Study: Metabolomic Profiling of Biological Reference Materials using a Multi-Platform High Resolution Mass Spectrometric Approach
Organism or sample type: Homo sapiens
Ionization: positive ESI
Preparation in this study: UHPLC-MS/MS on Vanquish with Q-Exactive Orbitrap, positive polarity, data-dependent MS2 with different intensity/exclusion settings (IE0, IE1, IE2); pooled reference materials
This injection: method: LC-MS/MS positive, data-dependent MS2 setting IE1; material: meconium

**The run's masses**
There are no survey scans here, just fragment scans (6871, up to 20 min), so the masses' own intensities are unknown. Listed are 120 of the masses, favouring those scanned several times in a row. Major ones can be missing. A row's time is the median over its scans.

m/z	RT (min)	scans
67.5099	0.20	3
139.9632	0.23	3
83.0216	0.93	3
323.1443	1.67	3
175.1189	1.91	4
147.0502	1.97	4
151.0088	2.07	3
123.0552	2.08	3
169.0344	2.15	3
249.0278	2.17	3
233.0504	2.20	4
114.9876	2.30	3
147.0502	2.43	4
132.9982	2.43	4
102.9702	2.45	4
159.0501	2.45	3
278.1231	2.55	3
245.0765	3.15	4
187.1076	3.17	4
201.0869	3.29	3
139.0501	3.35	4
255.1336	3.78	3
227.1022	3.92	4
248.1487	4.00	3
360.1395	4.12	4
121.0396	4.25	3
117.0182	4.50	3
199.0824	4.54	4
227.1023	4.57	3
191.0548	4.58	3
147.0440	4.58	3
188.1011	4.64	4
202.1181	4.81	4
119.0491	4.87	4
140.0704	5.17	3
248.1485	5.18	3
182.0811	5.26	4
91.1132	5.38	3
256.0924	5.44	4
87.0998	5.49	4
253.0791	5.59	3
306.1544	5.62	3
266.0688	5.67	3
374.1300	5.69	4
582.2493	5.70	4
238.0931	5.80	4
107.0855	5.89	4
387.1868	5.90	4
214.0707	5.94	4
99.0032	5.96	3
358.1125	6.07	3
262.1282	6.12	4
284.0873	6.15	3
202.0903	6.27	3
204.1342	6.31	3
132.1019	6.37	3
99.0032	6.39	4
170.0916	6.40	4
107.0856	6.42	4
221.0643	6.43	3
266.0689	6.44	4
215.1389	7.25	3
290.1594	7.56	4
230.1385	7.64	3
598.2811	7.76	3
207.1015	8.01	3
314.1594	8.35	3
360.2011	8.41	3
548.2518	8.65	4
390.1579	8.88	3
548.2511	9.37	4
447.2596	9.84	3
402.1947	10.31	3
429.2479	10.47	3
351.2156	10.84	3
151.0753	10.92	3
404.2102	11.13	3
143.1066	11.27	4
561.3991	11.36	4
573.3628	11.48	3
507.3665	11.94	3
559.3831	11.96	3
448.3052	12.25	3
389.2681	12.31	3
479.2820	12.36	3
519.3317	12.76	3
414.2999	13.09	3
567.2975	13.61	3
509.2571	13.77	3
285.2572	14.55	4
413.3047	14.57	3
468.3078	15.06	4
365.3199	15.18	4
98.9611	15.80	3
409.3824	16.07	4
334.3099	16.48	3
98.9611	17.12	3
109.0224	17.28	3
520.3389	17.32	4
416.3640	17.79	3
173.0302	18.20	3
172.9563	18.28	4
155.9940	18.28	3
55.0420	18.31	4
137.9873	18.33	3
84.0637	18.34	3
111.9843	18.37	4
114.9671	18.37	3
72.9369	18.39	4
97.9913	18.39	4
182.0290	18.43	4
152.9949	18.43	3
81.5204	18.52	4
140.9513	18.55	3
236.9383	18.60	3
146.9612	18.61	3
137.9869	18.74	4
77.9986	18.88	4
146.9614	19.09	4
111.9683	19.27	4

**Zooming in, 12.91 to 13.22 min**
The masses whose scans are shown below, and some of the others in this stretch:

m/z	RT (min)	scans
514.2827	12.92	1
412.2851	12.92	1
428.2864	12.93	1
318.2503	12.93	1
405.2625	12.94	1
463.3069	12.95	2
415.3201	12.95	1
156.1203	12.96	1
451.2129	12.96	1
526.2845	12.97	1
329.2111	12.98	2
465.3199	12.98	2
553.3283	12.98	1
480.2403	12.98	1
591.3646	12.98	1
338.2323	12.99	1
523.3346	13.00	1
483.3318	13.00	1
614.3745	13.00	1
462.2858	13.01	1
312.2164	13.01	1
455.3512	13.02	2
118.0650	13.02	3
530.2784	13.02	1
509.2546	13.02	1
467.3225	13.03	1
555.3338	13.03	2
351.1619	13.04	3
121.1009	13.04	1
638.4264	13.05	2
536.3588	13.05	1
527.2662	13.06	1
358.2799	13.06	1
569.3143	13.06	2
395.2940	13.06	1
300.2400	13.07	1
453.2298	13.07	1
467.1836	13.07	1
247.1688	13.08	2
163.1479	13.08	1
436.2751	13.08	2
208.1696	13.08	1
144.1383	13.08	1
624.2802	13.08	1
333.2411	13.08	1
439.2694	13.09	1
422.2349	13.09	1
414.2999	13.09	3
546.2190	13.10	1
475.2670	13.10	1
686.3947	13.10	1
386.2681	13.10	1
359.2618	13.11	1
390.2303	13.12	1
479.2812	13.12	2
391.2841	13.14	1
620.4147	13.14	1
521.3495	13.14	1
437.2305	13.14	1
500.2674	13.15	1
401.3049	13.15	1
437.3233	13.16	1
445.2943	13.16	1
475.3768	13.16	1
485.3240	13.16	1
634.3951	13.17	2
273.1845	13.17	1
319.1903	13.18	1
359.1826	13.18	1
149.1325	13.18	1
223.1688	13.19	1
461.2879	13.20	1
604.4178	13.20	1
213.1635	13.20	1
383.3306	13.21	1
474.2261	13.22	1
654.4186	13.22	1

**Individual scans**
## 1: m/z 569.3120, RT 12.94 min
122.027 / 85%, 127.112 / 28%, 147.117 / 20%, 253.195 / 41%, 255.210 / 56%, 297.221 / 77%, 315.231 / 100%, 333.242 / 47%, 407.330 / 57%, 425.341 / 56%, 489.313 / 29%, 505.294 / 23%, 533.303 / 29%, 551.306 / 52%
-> Small ions: 147.117 C11H15+, 127.112 C8H15O+.

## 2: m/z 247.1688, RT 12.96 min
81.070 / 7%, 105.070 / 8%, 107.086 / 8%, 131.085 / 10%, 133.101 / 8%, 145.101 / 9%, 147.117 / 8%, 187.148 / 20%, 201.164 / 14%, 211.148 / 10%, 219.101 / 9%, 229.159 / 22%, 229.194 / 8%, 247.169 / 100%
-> Composition C16H23O2+; not identified further. (p = 0.99).
Fragment ions: 81.070 C6H9+ | 105.070 C8H9+ | 107.086 C8H11+ | 131.085 C10H11+ | 133.101 C10H13+ | 145.101 C11H13+ | 147.117 C11H15+ | 187.148 C14H19+ (C2H4O2 lost) | 201.164 C15H21+ (CH2O2 lost) | 211.148 C16H19+ (2 H2O lost) | 229.159 C16H21O+ (H2O lost) | 247.169 C16H23O2+ (precursor)

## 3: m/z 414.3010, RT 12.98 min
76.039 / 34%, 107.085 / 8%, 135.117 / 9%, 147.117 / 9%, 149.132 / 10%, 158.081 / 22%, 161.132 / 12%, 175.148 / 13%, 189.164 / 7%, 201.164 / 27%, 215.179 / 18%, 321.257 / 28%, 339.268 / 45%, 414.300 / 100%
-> Composition C26H40NO3+; not identified further. (p = 1.00). Likely class: Steroids and steroid derivatives. May be an in-source fragment.
Fragment ions: 76.039 C2H6NO2+ | 107.085 C8H11+ | 135.117 C10H15+ | 147.117 C11H15+ | 149.132 C11H17+ | 158.081 C7H12NO3+ | 161.132 C12H17+ | 175.148 C13H19+ | 189.164 C14H21+ | 201.164 C15H21+ | 215.179 C16H23+ | 321.257 C24H33+ (C2H7NO3 lost) | 339.268 C24H35O+ (C2H5NO2 lost) | 414.300 C26H40NO3+ (precursor)

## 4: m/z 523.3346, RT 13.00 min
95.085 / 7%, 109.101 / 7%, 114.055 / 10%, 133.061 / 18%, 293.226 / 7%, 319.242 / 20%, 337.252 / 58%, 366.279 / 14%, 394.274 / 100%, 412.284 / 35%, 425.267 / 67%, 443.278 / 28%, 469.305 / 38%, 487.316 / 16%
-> Likely CC(CCC(=O)NCC(=O)NCC(=O)O)C1CCC2C3C(O)CC4CC(O)CCC4(C)C3CC(O)C12C or a close isomer (C28H46N2O7, [M+H]+). (p = 0.80). Likely class: Steroids and steroid derivatives.
Fragment ions: 95.085 C7H11+ | 109.101 C8H13+ | 114.055 C5H8NO2+ | 133.061 C4H9N2O3+ | 366.279 C25H36NO+ | 394.274 C26H36NO2+ | 412.284 C26H38NO3+ | 425.267 C27H37O4+ | 443.278 C27H39O5+ | 469.305 C28H41N2O4+ (3 H2O lost) | 487.316 C28H43N2O5+ (2 H2O lost)
Ranked candidates for C28H46N2O7 [M+H]+: CC(CCC(=O)NCC(=O)NCC(=O)O)C1CCC2C3C(O)CC4CC(O)CCC4(C)C3CC(O)C12C (0.44) | something else (0.56)

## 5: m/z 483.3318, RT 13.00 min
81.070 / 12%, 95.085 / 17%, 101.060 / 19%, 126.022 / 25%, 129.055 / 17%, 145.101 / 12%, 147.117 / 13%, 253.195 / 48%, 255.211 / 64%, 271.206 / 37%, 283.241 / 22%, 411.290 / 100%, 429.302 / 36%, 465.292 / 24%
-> Ion C27H47O7+, likely [M+H]+ of C27H46O7; structure open. (p = 0.93). Likely class: Steroids and steroid derivatives.
Fragment ions: 81.070 C6H9+ | 95.085 C7H11+ | 101.060 C5H9O2+ | 129.055 C6H9O3+ | 145.101 C11H13+ | 147.117 C11H15+ | 253.195 C19H25+ | 255.211 C19H27+ | 411.290 C27H39O3+

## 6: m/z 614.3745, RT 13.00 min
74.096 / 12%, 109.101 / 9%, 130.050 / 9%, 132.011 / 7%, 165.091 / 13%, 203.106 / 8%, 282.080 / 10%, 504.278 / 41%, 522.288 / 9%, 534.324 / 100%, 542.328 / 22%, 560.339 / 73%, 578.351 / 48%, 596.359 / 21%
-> Small ions: 130.050 C5H8NO3+, 109.101 C8H13+, 74.096 C4H12N+.

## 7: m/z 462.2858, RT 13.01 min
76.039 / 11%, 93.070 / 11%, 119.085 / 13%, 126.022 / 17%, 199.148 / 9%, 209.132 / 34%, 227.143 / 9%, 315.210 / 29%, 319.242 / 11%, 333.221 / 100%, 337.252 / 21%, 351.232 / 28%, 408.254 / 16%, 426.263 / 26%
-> Ion C26H40NO6+, likely [M+H]+ of C26H39NO6; structure open. (p = 0.82). Likely class: Steroids and steroid derivatives.
Fragment ions: 76.039 C2H6NO2+ | 93.070 C7H9+ | 119.085 C9H11+ | 199.148 C15H19+ | 209.132 C16H17+ | 227.143 C16H19O+ | 315.210 C24H27+ | 319.242 C24H31+ | 333.221 C24H29O+ | 337.252 C24H33O+ | 351.232 C24H31O2+ | 408.254 C26H34NO3+ (3 H2O lost) | 426.263 C26H36NO4+ (2 H2O lost)
Ranked candidates for C26H39NO6 [M+H]+: CC(CCC(=O)NCC(=O)O)C1CCC2C3C(O)CC4CC(=O)C=CC4(C)C3CC(O)C12C (in silico) (0.10) | something else (0.90)

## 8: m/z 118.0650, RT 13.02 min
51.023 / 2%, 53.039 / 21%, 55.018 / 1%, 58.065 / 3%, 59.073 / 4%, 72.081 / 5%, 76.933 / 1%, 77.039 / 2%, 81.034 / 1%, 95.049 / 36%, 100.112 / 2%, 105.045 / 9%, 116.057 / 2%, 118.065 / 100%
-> Composition C8H8N+; not identified further.

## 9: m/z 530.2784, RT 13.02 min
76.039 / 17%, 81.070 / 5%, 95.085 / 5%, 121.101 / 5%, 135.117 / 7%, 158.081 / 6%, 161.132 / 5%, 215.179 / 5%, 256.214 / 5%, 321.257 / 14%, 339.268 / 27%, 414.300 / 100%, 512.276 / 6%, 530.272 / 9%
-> Composition C26H44NO8S+; not identified further.

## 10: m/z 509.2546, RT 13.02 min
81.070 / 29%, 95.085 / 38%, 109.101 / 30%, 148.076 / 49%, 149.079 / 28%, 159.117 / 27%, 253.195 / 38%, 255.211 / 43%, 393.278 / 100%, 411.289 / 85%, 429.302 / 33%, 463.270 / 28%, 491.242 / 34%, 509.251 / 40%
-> Small ions: 159.117 C12H15+, 109.101 C8H13+, 95.085 C7H11+, 81.070 C6H9+.

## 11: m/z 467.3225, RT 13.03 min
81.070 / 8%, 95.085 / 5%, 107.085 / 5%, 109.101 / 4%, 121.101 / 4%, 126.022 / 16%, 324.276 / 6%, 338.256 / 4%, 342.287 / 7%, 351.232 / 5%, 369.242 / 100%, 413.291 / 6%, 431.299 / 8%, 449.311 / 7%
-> Small ions: 81.070 C6H9+. Ranked ion formulas (unconfirmed): C24H43N4O5+ 0.49.

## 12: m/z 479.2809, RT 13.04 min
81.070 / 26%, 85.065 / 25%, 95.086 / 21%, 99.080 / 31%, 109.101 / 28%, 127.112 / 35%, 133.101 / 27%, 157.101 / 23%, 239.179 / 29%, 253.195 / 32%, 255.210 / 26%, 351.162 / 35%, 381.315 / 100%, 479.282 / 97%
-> Small ions: 157.101 C12H13+, 133.101 C10H13+, 127.112 C8H15O+, 109.101 C8H13+, 99.080 C6H11O+, 95.086 C7H11+, 85.065 C5H9O+, 81.070 C6H9+. Ranked ion formulas (unconfirmed): C27H43O5S+ 0.24. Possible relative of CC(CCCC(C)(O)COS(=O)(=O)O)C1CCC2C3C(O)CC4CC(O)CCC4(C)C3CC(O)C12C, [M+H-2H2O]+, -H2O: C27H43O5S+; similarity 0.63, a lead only.

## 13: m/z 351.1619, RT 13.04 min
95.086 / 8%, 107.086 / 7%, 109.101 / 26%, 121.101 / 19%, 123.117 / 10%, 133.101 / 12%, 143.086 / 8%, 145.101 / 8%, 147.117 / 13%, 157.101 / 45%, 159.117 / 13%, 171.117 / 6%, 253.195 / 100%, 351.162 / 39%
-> Ion formula probably C19H27O4S+. (p = 0.54).
Fragment ions: 95.086 C7H11+ | 107.086 C8H11+ | 109.101 C8H13+ | 121.101 C9H13+ | 123.117 C9H15+ | 133.101 C10H13+ | 143.086 C11H11+ | 145.101 C11H13+ | 147.117 C11H15+ | 157.101 C12H13+ | 159.117 C12H15+ | 171.117 C13H15+ | 253.195 C19H25+ (H2O4S lost) | 351.162 C19H27O4S+ (precursor)

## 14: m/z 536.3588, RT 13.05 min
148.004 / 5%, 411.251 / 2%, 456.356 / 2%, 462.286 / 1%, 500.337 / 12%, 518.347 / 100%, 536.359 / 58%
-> Ion formula probably C30H50NO7+. (p = 0.83).
Fragment ions: 500.337 C30H46NO5+ (2 H2O lost) | 518.347 C30H48NO6+ (H2O lost) | 536.359 C30H50NO7+ (precursor)
Ranked candidates for C30H49NO7 [M+H]+: Melearoride B, CCCC(O)CC1CCC(C)CCCCC(=O)N(C)C(Cc2ccc(OCC(O)C(C)(C)O)cc2)C(=O)O1 (0.08) | CNCCC(C)C(C)C(O)C1OC2CC3(O)C4=CC(=O)C5CC(O)C(O)CC5(C)C4CCC3(C)C2C1(C)O (0.03) | something else (0.89)

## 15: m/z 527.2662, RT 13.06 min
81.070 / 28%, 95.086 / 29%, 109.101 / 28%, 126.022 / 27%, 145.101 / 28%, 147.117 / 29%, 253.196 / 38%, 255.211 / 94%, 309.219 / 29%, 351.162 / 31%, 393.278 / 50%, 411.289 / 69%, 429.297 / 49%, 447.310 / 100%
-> Precursor loses SO3 to 447.310. Small ions: 147.117 C11H15+, 145.101 C11H13+, 109.101 C8H13+, 95.086 C7H11+, 81.070 C6H9+.

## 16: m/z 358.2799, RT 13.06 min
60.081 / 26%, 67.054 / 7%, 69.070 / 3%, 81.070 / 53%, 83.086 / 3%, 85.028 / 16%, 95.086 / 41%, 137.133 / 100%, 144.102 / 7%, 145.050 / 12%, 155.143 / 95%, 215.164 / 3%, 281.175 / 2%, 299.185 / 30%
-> Small ions: 155.143 C10H19O+, 145.050 C6H9O4+, 144.102 C7H14NO2+, 137.133 C10H17+, 95.086 C7H11+, 85.028 C4H5O2+, 81.070 C6H9+, 67.054 C5H7+, 60.081 C3H10N+.

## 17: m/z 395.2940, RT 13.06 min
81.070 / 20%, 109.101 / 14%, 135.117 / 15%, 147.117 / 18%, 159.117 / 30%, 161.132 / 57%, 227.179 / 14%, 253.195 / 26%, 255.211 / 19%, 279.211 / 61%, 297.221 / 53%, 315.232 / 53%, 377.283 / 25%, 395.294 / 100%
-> Precursor loses H2O to 377.283. Small ions: 161.132 C12H17+, 159.117 C12H15+, 147.117 C11H15+, 135.117 C10H15+, 109.101 C8H13+, 81.070 C6H9+.

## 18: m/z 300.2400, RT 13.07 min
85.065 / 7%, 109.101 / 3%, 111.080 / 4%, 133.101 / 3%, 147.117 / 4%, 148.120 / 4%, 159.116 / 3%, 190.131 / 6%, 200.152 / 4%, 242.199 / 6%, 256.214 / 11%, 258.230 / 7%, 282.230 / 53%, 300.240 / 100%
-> Ion formula probably C21H31O+. What was isolated is the M+1 isotope of that ion.

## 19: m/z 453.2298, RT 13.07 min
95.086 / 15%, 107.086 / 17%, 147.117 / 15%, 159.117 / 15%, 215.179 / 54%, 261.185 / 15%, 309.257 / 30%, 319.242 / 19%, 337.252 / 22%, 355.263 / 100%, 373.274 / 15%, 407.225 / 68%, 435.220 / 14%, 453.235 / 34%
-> Ion formula probably C24H37O6S+. (p = 0.77).
Fragment ions: 95.086 C7H11+ | 107.086 C8H11+ | 147.117 C11H15+ | 159.117 C12H15+ | 215.179 C16H23+ | 261.185 C17H25O2+ | 309.257 C23H33+ | 355.263 C24H35O2+ (H2O4S lost) | 373.274 C24H37O3+ (SO3 lost) | 407.225 C23H35O4S+ (CH2O2 lost) | 435.220 C24H35O5S+ (H2O lost) | 453.235 C24H37O6S+ (precursor)

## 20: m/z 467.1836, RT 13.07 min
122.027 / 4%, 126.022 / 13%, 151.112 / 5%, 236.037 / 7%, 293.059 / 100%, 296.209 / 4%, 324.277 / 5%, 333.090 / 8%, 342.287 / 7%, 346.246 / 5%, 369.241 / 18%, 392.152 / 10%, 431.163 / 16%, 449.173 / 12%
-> Precursor loses H2O to 449.173, 2 H2O to 431.163. Ranked ion formulas (unconfirmed): C22H31N2O7S+ 0.40.

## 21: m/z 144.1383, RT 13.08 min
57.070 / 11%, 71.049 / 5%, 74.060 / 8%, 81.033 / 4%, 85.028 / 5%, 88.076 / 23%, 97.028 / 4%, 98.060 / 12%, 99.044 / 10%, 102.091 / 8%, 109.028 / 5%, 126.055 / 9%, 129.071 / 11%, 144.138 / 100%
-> Composition C8H18NO+; not identified further.

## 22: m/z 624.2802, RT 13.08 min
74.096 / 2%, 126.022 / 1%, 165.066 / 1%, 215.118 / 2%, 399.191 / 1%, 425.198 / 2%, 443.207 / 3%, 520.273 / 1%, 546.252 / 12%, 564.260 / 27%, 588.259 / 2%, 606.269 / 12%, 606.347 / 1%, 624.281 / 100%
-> Precursor loses H2O to 606.269, C2H4O2 to 564.260. Small ions: 74.096 C4H12N+.

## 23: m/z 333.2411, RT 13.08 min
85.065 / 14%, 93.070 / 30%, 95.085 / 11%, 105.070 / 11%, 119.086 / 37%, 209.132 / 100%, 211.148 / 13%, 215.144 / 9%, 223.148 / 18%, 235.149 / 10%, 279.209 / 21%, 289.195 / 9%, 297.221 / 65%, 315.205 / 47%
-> Ion formula probably C21H33O3+.

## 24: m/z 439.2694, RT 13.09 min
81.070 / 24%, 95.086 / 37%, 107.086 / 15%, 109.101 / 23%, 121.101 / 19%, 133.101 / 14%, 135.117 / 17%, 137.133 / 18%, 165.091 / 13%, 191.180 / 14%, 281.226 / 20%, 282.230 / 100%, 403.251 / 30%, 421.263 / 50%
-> Small ions: 165.091 C10H13O2+, 135.117 C10H15+, 133.101 C10H13+, 121.101 C9H13+, 109.101 C8H13+, 107.086 C8H11+, 95.086 C7H11+, 81.070 C6H9+.

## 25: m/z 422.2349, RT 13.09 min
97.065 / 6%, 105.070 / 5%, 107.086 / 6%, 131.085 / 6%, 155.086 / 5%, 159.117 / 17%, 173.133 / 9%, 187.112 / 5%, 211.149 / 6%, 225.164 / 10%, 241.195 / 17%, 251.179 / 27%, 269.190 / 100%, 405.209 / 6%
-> Composition C23H36NO4S+; not identified further. (p = 0.98).
Fragment ions: 97.065 C6H9O+ | 105.070 C8H9+ | 107.086 C8H11+ | 131.085 C10H11+ | 155.086 C12H11+ | 159.117 C12H15+ | 173.133 C13H17+ | 187.112 C13H15O+ | 211.149 C16H19+ | 225.164 C17H21+ | 241.195 C18H25+ | 251.179 C19H23+ | 269.190 C19H25O+ | 405.209 C23H33O4S+ (NH3 lost)

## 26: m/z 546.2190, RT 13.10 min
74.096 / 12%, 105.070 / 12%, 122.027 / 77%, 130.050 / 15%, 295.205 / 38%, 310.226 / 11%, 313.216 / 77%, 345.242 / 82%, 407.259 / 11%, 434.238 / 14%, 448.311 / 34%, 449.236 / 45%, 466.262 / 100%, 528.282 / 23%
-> Precursor loses SO3 to 466.262. Small ions: 130.050 C5H8NO3+, 105.070 C8H9+, 74.096 C4H12N+.

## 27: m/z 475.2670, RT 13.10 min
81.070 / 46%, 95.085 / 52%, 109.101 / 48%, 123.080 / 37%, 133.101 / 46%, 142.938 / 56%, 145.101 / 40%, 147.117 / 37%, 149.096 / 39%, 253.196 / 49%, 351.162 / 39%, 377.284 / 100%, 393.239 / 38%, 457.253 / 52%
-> Ion formula probably C27H39O7+. A better scan would help confirm this. (p = 0.63).
Fragment ions: 81.070 C6H9+ | 95.085 C7H11+ | 109.101 C8H13+ | 123.080 C8H11O+ | 133.101 C10H13+ | 145.101 C11H13+ | 147.117 C11H15+ | 149.096 C10H13O+ | 253.196 C19H25+

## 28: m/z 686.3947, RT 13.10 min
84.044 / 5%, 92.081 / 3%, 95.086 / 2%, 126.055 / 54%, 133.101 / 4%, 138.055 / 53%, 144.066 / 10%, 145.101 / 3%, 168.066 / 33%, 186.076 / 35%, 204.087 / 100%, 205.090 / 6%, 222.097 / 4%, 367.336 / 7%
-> Small ions: 168.066 C8H10NO3+, 144.066 C6H10NO3+, 138.055 C7H8NO2+, 126.055 C6H8NO2+, 84.044 C4H6NO+.

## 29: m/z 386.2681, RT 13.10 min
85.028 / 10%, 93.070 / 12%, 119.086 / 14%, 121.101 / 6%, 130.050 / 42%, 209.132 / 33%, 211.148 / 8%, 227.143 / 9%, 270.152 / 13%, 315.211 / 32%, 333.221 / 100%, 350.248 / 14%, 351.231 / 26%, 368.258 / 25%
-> Composition C24H36NO3+; not identified further. (p = 0.91).
Fragment ions: 85.028 C4H5O2+ | 93.070 C7H9+ | 119.086 C9H11+ | 121.101 C9H13+ | 130.050 C5H8NO3+ | 209.132 C16H17+ | 211.148 C16H19+ | 227.143 C16H19O+ | 315.211 C24H27+ | 333.221 C24H29O+ (2 H2O + NH3 lost) | 350.248 C24H32NO+ (2 H2O lost) | 351.231 C24H31O2+ (H2O + NH3 lost) | 368.258 C24H34NO2+ (H2O lost)

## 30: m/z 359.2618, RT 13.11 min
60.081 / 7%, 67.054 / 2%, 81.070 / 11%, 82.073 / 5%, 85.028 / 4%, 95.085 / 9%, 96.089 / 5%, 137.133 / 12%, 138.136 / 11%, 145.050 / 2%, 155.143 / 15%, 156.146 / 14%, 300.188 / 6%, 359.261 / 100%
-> Precursor loses C3H9N to 300.188. Small ions: 155.143 C10H19O+, 145.050 C6H9O4+, 137.133 C10H17+, 95.085 C7H11+, 85.028 C4H5O2+, 81.070 C6H9+, 67.054 C5H7+, 60.081 C3H10N+.

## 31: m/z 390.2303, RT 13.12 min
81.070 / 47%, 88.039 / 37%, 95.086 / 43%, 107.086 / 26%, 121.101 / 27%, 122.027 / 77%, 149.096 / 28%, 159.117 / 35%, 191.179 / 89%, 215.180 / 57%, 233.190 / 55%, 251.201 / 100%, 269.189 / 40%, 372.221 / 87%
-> Ion C19H36NO5S+, likely [M+H]+ of C19H35NO5S; structure open. (p = 0.98).
Fragment ions: 81.070 C6H9+ | 88.039 C3H6NO2+ | 95.086 C7H11+ | 107.086 C8H11+ | 121.101 C9H13+ | 122.027 C3H8NO2S+ | 149.096 C10H13O+ | 159.117 C12H15+ | 191.179 C14H23+ | 215.180 C16H23+ | 233.190 C16H25O+ | 251.201 C16H27O2+ | 372.221 C19H34NO4S+ (H2O lost)

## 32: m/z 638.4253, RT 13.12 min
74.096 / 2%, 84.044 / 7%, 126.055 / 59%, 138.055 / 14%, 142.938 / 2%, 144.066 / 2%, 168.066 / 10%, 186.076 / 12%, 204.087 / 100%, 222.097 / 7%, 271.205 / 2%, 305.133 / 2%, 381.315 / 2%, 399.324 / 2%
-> Composition C35H60NO9+; not identified further. (p = 0.95).
Fragment ions: 84.044 C4H6NO+ | 126.055 C6H8NO2+ | 138.055 C7H8NO2+ | 168.066 C8H10NO3+ | 186.076 C8H12NO4+ | 204.087 C8H14NO5+ | 222.097 C8H16NO6+

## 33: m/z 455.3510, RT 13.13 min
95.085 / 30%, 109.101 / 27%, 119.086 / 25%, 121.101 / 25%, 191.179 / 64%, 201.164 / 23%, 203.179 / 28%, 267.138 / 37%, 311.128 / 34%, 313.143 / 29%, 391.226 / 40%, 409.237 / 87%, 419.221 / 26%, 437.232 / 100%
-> Composition C30H47O3+; not identified further.

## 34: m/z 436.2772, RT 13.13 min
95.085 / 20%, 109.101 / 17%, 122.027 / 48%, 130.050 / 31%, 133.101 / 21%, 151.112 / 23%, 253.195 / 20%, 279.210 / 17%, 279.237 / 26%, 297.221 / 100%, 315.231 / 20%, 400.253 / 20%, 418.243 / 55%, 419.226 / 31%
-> Small ions: 151.112 C10H15O+, 133.101 C10H13+, 130.050 C5H8NO3+, 109.101 C8H13+, 95.085 C7H11+.

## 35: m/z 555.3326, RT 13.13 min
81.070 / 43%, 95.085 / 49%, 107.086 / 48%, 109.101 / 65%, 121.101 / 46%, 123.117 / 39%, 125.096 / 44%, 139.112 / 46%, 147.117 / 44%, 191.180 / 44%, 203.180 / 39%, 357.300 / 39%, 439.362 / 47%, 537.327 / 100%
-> Ion formula probably C30H51O7S+. (p = 0.63).
Fragment ions: 81.070 C6H9+ | 95.085 C7H11+ | 107.086 C8H11+ | 109.101 C8H13+ | 121.101 C9H13+ | 123.117 C9H15+ | 125.096 C8H13O+ | 139.112 C9H15O+ | 147.117 C11H15+ | 191.180 C14H23+ | 203.180 C15H23+ | 357.300 C21H41O4+

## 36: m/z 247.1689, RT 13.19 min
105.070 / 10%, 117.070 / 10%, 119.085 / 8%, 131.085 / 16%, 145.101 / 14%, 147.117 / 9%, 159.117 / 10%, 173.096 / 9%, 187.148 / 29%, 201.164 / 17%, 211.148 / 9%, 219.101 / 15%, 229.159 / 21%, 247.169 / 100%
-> Composition C16H23O2+; not identified further. (p = 1.00).
Fragment ions: 105.070 C8H9+ | 117.070 C9H9+ | 119.085 C9H11+ | 131.085 C10H11+ | 145.101 C11H13+ | 147.117 C11H15+ | 159.117 C12H15+ (C4H8O2 lost) | 173.096 C12H13O+ (C4H10O lost) | 187.148 C14H19+ (C2H4O2 lost) | 201.164 C15H21+ (CH2O2 lost) | 211.148 C16H19+ (2 H2O lost) | 229.159 C16H21O+ (H2O lost) | 247.169 C16H23O2+ (precursor)

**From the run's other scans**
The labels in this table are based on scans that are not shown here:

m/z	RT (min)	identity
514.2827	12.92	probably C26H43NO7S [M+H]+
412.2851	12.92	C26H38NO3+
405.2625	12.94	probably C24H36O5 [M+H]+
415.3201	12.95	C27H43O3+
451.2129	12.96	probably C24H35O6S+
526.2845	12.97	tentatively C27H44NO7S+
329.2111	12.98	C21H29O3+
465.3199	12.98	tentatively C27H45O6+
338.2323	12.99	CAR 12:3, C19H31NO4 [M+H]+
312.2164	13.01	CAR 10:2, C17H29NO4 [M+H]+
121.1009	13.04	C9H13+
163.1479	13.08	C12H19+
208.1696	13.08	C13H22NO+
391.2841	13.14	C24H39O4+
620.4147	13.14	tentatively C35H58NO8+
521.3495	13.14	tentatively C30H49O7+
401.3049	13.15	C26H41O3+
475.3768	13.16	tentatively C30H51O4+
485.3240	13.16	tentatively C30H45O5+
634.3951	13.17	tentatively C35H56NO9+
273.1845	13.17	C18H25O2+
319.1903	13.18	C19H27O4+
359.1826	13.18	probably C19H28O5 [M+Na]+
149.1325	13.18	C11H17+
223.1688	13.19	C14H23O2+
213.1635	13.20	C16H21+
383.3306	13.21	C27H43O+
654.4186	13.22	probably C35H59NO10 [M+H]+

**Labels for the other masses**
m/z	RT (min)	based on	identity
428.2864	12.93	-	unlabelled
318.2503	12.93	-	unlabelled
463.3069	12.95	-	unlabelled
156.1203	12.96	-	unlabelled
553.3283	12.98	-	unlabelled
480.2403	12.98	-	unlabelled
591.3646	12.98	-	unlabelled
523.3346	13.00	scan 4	likely CC(CCC(=O)NCC(=O)NCC(=O)O)C1CCC2C3C(O)CC4CC(O)CCC4(C)C3CC(O)C12C or an isomer, C28H46N2O7 [M+H]+
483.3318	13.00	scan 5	probably C27H46O7 [M+H]+
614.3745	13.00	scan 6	unlabelled
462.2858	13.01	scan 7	probably C26H39NO6 [M+H]+
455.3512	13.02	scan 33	probably C30H47O3+
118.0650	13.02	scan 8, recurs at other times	probably C8H8N+ (perhaps background, or a peak's tail)
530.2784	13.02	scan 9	probably C26H44NO8S+
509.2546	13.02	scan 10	unlabelled
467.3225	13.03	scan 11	unlabelled
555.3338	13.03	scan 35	tentatively C30H51O7S+
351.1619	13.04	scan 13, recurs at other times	tentatively C19H27O4S+ (perhaps background, or a peak's tail)
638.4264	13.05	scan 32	C35H60NO9+
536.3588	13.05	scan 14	tentatively C30H50NO7+
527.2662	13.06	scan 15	unlabelled
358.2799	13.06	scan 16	unlabelled
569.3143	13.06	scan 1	unlabelled
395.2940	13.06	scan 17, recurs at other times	unlabelled (perhaps background, or a peak's tail)
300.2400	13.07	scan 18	perhaps an isotope peak of C21H31O+
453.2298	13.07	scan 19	tentatively C24H37O6S+
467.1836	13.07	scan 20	unlabelled
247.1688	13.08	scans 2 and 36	C16H23O2+
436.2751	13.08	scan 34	unlabelled
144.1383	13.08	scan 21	probably C8H18NO+
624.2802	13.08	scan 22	unlabelled
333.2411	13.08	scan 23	tentatively C21H33O3+
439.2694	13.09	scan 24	unlabelled
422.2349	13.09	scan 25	C23H36NO4S+
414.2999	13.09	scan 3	C26H40NO3+
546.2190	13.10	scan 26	unlabelled
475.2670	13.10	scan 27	tentatively C27H39O7+
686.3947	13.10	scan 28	unlabelled
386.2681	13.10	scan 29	C24H36NO3+
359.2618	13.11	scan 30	unlabelled
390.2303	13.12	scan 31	probably C19H35NO5S [M+H]+
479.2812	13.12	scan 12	unlabelled
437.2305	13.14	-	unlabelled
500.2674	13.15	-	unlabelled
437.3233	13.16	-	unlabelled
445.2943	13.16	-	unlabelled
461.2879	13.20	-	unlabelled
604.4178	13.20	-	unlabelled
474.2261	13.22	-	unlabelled